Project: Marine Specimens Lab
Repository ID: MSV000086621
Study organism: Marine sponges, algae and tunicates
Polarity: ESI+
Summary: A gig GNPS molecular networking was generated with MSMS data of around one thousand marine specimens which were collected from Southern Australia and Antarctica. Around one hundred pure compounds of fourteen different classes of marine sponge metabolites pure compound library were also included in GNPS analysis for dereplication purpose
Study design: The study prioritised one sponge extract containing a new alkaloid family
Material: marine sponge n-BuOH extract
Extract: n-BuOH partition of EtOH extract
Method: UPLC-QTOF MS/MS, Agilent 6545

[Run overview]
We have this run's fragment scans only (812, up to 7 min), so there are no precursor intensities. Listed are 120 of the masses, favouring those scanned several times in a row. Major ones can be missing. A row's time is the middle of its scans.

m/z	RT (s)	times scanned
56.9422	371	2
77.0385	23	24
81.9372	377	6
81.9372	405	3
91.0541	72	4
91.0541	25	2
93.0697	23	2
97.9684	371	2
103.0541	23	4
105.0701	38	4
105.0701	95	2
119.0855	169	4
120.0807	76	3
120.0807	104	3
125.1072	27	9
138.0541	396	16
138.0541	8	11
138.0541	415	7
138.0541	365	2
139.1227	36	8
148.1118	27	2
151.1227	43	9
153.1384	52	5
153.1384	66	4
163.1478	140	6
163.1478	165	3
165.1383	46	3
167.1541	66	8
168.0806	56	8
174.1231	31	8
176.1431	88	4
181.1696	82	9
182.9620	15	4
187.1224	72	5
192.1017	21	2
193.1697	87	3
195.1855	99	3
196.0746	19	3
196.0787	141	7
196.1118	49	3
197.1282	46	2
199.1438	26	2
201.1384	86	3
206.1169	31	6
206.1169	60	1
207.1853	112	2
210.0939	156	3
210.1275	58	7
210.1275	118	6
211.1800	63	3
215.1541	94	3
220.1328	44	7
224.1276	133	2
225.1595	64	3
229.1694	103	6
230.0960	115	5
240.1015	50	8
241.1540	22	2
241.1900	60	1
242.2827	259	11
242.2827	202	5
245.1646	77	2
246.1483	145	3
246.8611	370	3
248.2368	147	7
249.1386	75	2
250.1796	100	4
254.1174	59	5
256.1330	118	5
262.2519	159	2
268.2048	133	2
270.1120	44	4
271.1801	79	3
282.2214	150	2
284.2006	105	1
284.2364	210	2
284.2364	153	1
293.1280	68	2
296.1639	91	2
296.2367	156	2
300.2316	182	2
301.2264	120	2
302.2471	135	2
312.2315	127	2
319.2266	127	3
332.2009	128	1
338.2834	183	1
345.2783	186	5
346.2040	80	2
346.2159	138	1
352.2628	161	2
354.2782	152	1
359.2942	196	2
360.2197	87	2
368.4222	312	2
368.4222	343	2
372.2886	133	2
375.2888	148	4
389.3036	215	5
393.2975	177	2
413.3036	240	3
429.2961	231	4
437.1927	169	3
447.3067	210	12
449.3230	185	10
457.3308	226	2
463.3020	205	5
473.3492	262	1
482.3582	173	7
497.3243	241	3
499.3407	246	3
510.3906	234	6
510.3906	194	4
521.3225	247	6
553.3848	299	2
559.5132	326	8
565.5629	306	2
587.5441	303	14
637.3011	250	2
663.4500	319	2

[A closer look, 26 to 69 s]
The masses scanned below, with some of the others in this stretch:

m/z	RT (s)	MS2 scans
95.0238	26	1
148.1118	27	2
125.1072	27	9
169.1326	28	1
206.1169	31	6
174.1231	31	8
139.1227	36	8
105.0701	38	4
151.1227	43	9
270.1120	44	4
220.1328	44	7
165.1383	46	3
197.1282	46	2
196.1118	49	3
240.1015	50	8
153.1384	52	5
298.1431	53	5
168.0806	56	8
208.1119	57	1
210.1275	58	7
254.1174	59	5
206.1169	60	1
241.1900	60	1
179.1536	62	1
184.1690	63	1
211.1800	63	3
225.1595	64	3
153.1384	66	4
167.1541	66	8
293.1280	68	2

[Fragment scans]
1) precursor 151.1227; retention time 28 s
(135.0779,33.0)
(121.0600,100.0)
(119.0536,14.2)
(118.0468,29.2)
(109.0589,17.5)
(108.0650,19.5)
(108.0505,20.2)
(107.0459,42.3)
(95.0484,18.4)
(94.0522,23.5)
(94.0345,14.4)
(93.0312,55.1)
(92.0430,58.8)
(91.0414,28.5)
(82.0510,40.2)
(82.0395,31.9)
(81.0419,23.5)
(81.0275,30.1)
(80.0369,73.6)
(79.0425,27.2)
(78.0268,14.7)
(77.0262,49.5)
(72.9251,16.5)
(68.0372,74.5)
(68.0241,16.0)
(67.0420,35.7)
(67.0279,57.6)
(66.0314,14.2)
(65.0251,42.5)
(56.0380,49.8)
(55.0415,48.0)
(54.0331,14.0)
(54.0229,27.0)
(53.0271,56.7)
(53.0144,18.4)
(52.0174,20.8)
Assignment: Ion formula probably C9H15N2+.

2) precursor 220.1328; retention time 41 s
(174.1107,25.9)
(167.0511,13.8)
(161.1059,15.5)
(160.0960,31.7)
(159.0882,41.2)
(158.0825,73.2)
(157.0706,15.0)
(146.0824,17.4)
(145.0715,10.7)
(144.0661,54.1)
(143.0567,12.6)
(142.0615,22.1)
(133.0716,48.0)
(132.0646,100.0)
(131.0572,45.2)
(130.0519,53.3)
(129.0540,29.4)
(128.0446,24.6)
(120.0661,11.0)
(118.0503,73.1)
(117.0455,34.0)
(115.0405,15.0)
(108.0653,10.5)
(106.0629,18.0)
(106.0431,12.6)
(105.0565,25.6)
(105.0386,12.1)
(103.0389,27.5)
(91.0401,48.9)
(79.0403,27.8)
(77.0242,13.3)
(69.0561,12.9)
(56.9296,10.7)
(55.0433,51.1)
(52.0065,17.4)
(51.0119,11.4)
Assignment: The ion is C13H18NO2+. This scan alone may not settle the call. Some main peaks are unassigned, so the spectrum may be mixed.

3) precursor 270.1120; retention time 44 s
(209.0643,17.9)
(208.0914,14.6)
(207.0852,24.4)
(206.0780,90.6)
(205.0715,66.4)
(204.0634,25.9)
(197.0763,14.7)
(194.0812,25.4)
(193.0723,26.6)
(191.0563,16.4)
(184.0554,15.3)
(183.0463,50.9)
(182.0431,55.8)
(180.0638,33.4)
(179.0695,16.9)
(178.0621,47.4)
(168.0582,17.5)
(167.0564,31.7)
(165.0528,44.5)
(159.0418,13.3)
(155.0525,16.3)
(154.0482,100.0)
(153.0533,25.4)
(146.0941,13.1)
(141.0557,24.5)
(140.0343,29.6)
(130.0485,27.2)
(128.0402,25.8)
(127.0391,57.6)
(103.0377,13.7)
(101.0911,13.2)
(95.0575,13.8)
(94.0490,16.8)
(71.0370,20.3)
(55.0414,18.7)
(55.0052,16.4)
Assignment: Ion C16H16NO3+, likely [M+H]+ of C16H15NO3; structure open. This scan alone may not settle the call. (p = 0.85).
Peak formulas, by exact mass: 94.0490 C2H8NO3+ loss of C14H8; 103.0377 C4H7O3+ loss of C12H9N; 127.0391 C6H7O3+ loss of C10H9N; 130.0485 C5H8NO3+ loss of C11H8; 140.0343 C6H6NO3+ loss of C10H10; 141.0557 C7H9O3+ loss of C9H7N; 153.0533 C8H9O3+ loss of C8H7N; 154.0482 C7H8NO3+ loss of C9H8; 179.0695 C10H11O3+ loss of C6H5N; 180.0638 C9H10NO3+ loss of C7H6; 194.0812 C10H12NO3+ loss of C6H4; 204.0634 C11H10NO3+ loss of C5H6

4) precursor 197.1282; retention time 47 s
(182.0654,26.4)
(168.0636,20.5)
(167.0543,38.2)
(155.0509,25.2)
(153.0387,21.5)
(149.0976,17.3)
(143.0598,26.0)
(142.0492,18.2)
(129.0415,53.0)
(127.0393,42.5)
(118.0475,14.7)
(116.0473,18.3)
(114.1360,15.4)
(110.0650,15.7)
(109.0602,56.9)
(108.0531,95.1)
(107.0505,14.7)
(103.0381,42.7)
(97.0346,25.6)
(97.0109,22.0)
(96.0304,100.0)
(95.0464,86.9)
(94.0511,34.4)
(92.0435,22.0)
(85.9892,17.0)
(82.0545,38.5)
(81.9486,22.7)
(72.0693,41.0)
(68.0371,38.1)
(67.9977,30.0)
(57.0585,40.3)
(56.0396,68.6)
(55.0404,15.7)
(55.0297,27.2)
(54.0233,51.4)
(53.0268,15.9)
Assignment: Ion formula probably C10H17N2O2+. Another ion of the same compound would help confirm this. Some main peaks are unassigned, so the spectrum may be mixed.

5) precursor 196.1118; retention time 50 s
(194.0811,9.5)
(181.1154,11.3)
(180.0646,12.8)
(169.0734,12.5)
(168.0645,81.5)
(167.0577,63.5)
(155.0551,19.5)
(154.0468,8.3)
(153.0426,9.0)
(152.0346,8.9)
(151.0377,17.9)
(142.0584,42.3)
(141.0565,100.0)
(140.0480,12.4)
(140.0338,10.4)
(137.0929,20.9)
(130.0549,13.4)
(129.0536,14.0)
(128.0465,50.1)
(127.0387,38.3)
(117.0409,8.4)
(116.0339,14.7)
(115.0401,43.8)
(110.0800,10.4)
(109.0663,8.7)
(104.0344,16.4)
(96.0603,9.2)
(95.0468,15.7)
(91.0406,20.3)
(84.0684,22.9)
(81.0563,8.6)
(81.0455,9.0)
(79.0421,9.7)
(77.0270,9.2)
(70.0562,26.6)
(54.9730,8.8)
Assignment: The ion is C14H14N+. This scan alone may not settle the call. Some main peaks are unassigned, so the spectrum may be mixed.

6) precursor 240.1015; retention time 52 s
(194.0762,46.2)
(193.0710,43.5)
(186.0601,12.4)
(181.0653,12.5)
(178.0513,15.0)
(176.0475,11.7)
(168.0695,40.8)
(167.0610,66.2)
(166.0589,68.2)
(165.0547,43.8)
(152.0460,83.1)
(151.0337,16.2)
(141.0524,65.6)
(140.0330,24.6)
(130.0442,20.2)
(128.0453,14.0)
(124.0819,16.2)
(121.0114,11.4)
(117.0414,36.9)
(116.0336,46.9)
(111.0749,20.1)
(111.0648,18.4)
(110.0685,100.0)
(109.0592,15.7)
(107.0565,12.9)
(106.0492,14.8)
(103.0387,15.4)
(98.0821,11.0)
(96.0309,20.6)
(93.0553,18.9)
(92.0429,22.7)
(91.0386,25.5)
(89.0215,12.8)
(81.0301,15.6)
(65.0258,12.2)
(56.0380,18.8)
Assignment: Ion formula probably C15H14NO2+. This scan alone may not settle the call. Some main peaks are unassigned, so the spectrum may be mixed.

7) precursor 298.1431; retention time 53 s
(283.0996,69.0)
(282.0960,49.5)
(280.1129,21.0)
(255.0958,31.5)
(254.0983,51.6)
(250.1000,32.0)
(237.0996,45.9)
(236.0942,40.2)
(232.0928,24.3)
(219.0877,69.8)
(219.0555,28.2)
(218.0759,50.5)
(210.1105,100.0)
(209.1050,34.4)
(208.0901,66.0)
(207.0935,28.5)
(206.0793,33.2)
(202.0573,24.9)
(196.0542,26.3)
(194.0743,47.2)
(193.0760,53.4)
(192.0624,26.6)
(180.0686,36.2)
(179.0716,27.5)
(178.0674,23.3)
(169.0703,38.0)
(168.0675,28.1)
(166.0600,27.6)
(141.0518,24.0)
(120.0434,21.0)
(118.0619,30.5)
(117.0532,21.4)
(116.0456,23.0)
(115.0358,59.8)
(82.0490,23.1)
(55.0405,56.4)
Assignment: Ion formula probably C18H20NO3+. Some main peaks are unassigned, so the spectrum may be mixed.

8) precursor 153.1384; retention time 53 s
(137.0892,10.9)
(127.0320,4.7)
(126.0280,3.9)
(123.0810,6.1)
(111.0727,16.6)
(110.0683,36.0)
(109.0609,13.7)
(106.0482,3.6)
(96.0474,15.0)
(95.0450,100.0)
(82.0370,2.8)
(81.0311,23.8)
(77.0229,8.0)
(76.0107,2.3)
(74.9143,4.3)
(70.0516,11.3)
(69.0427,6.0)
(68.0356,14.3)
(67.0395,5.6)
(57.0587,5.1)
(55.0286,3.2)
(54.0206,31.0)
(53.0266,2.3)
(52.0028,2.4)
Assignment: The ion is C9H17N2+. This scan alone may not settle the call. Some main peaks are unassigned, so the spectrum may be mixed.

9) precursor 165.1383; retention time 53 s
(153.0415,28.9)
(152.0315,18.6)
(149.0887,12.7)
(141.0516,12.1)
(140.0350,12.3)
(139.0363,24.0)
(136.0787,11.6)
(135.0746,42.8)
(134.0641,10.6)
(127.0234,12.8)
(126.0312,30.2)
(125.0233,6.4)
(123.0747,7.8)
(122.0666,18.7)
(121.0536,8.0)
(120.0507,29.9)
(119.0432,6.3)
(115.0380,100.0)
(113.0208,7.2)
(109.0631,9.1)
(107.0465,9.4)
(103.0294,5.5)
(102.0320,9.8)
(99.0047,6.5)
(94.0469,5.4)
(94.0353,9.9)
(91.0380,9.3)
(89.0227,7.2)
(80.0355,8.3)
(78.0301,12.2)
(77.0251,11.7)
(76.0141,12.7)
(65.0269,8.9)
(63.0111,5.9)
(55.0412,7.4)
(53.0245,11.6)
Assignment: Unassigned.

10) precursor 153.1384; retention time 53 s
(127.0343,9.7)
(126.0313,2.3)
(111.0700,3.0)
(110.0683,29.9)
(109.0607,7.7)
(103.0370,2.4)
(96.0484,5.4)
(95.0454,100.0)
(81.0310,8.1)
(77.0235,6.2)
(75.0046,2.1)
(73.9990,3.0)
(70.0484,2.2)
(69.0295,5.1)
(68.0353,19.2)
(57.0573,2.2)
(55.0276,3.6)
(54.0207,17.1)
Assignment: The ion is C9H17N2+. This scan alone may not settle the call. Some main peaks are unassigned, so the spectrum may be mixed.

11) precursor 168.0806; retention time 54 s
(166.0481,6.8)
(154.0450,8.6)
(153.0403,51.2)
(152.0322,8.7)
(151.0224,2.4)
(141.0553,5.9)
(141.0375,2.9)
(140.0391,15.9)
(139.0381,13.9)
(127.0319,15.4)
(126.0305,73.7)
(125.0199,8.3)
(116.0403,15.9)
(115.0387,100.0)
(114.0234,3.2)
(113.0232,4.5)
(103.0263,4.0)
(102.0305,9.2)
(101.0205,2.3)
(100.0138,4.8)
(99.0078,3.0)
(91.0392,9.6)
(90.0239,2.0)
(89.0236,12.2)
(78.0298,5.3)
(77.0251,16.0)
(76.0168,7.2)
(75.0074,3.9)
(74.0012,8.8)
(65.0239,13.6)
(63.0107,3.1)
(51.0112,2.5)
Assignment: Ion formula probably C12H10N+. May be an in-source fragment. Some main peaks are unassigned, so the spectrum may be mixed.

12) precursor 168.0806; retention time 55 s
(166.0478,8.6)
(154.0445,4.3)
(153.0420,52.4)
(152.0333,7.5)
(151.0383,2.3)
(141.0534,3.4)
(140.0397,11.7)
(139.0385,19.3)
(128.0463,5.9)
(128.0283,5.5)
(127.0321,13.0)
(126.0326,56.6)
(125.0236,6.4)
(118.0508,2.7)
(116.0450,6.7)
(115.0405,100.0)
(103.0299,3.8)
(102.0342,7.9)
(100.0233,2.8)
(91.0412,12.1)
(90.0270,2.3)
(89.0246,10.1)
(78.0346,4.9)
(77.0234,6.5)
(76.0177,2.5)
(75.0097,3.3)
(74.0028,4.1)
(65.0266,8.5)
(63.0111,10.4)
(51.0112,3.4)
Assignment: Ion formula probably C12H10N+. May be an in-source fragment. (p = 0.81).
Peak formulas, by exact mass: 78.0346 C5H4N+ loss of C7H6; 102.0342 C7H4N+ loss of C5H6

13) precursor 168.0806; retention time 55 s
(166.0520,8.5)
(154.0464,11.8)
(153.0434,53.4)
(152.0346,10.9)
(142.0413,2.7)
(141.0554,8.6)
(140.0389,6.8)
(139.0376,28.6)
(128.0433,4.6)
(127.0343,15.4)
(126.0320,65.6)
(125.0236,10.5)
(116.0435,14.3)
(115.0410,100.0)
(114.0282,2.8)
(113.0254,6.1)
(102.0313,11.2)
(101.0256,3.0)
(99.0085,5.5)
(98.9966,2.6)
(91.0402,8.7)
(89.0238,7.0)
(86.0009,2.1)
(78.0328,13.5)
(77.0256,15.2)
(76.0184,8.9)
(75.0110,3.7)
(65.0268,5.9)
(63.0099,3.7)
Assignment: Ion formula probably C12H10N+. May be an in-source fragment. Some main peaks are unassigned, so the spectrum may be mixed.

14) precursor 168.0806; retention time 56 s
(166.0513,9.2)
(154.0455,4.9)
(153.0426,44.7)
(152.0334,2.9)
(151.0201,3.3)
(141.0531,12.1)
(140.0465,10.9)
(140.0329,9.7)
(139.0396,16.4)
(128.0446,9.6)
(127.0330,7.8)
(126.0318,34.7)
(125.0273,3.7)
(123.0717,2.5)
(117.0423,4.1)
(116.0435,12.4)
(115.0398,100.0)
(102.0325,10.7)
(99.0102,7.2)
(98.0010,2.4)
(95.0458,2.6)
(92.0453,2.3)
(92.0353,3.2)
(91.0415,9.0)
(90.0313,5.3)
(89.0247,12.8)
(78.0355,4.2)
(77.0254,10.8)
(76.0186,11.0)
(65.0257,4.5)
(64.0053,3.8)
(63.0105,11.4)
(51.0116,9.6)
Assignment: Ion formula probably C12H10N+. May be an in-source fragment. Some main peaks are unassigned, so the spectrum may be mixed.

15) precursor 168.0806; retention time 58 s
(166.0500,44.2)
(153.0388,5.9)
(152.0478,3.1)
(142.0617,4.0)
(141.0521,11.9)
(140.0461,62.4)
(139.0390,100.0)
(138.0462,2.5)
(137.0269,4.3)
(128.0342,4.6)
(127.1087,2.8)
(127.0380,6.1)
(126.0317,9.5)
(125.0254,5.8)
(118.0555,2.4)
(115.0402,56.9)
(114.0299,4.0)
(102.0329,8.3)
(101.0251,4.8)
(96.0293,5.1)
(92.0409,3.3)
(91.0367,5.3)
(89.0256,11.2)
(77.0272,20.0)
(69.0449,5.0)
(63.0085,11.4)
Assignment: Ion formula probably C12H10N+. Some main peaks are unassigned, so the spectrum may be mixed.

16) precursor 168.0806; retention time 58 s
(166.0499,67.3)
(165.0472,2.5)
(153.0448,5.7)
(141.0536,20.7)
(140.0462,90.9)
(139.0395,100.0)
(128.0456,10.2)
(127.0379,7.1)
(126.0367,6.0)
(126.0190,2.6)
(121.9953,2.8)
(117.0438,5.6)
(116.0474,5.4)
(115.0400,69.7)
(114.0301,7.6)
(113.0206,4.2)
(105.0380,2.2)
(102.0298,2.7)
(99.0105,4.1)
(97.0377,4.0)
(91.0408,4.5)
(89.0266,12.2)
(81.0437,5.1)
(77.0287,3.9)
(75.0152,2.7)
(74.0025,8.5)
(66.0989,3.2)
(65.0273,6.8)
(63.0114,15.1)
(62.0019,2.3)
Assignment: Ion formula probably C12H10N+. Some main peaks are unassigned, so the spectrum may be mixed.

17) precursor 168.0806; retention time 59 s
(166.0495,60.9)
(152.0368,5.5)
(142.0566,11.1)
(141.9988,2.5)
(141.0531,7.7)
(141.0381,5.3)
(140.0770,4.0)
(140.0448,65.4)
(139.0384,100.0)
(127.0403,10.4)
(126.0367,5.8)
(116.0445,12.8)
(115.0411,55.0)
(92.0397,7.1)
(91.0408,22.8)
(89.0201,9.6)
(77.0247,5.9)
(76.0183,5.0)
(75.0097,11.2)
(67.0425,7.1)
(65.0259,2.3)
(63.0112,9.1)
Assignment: Ion formula probably C12H10N+.

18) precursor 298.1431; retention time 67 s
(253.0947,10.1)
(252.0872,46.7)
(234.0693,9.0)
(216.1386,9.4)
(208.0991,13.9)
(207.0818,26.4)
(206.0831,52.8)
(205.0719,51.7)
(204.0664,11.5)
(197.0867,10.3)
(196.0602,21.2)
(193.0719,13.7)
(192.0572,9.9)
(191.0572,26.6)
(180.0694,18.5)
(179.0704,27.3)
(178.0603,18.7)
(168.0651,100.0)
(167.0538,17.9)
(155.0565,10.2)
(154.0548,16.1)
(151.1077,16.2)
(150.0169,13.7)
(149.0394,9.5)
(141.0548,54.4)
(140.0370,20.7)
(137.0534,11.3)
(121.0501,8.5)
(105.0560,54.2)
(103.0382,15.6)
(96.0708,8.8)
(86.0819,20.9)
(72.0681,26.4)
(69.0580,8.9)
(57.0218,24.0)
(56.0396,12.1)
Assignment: Ion formula probably C18H20NO3+. (p = 0.58).
Peak formulas, by exact mass: 103.0382 C4H7O3+ loss of C14H13N; 105.0560 C4H9O3+ loss of C14H11N; 141.0548 C7H9O3+ loss of C11H11N; 150.0169 C7H4NO3+ loss of C11H16; 168.0651 C8H10NO3+ loss of C10H10; 179.0704 C10H11O3+ loss of C8H9N; 204.0664 C11H10NO3+ loss of C7H10; 207.0818 C15H11O+ loss of C3H9NO2; 216.1386 C14H18NO+ loss of C4H2O2

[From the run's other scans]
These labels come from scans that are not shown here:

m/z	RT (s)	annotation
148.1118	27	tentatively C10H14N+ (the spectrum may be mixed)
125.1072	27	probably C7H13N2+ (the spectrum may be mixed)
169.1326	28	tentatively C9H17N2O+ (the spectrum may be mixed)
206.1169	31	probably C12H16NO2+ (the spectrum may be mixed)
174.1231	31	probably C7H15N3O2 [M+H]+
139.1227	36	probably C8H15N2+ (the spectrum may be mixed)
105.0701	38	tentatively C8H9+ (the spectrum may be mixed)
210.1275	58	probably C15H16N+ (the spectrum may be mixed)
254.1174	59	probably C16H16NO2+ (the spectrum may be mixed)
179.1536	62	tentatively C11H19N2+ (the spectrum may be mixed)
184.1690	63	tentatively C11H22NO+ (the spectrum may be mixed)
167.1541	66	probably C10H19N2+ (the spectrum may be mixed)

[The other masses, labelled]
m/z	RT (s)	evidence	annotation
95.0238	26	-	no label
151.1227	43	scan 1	tentatively C9H15N2+
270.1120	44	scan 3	probably C16H15NO3 [M+H]+
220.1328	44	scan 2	probably C13H18NO2+ (the spectrum may be mixed)
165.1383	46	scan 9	no label
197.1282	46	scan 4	tentatively C10H17N2O2+ (the spectrum may be mixed)
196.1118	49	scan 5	probably C14H14N+ (the spectrum may be mixed)
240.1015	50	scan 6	tentatively C15H14NO2+ (the spectrum may be mixed)
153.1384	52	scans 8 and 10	probably C9H17N2+ (the spectrum may be mixed)
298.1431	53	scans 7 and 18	tentatively C18H20NO3+ (the spectrum may be mixed)
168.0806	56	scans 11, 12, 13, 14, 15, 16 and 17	tentatively C12H10N+ (the spectrum may be mixed)
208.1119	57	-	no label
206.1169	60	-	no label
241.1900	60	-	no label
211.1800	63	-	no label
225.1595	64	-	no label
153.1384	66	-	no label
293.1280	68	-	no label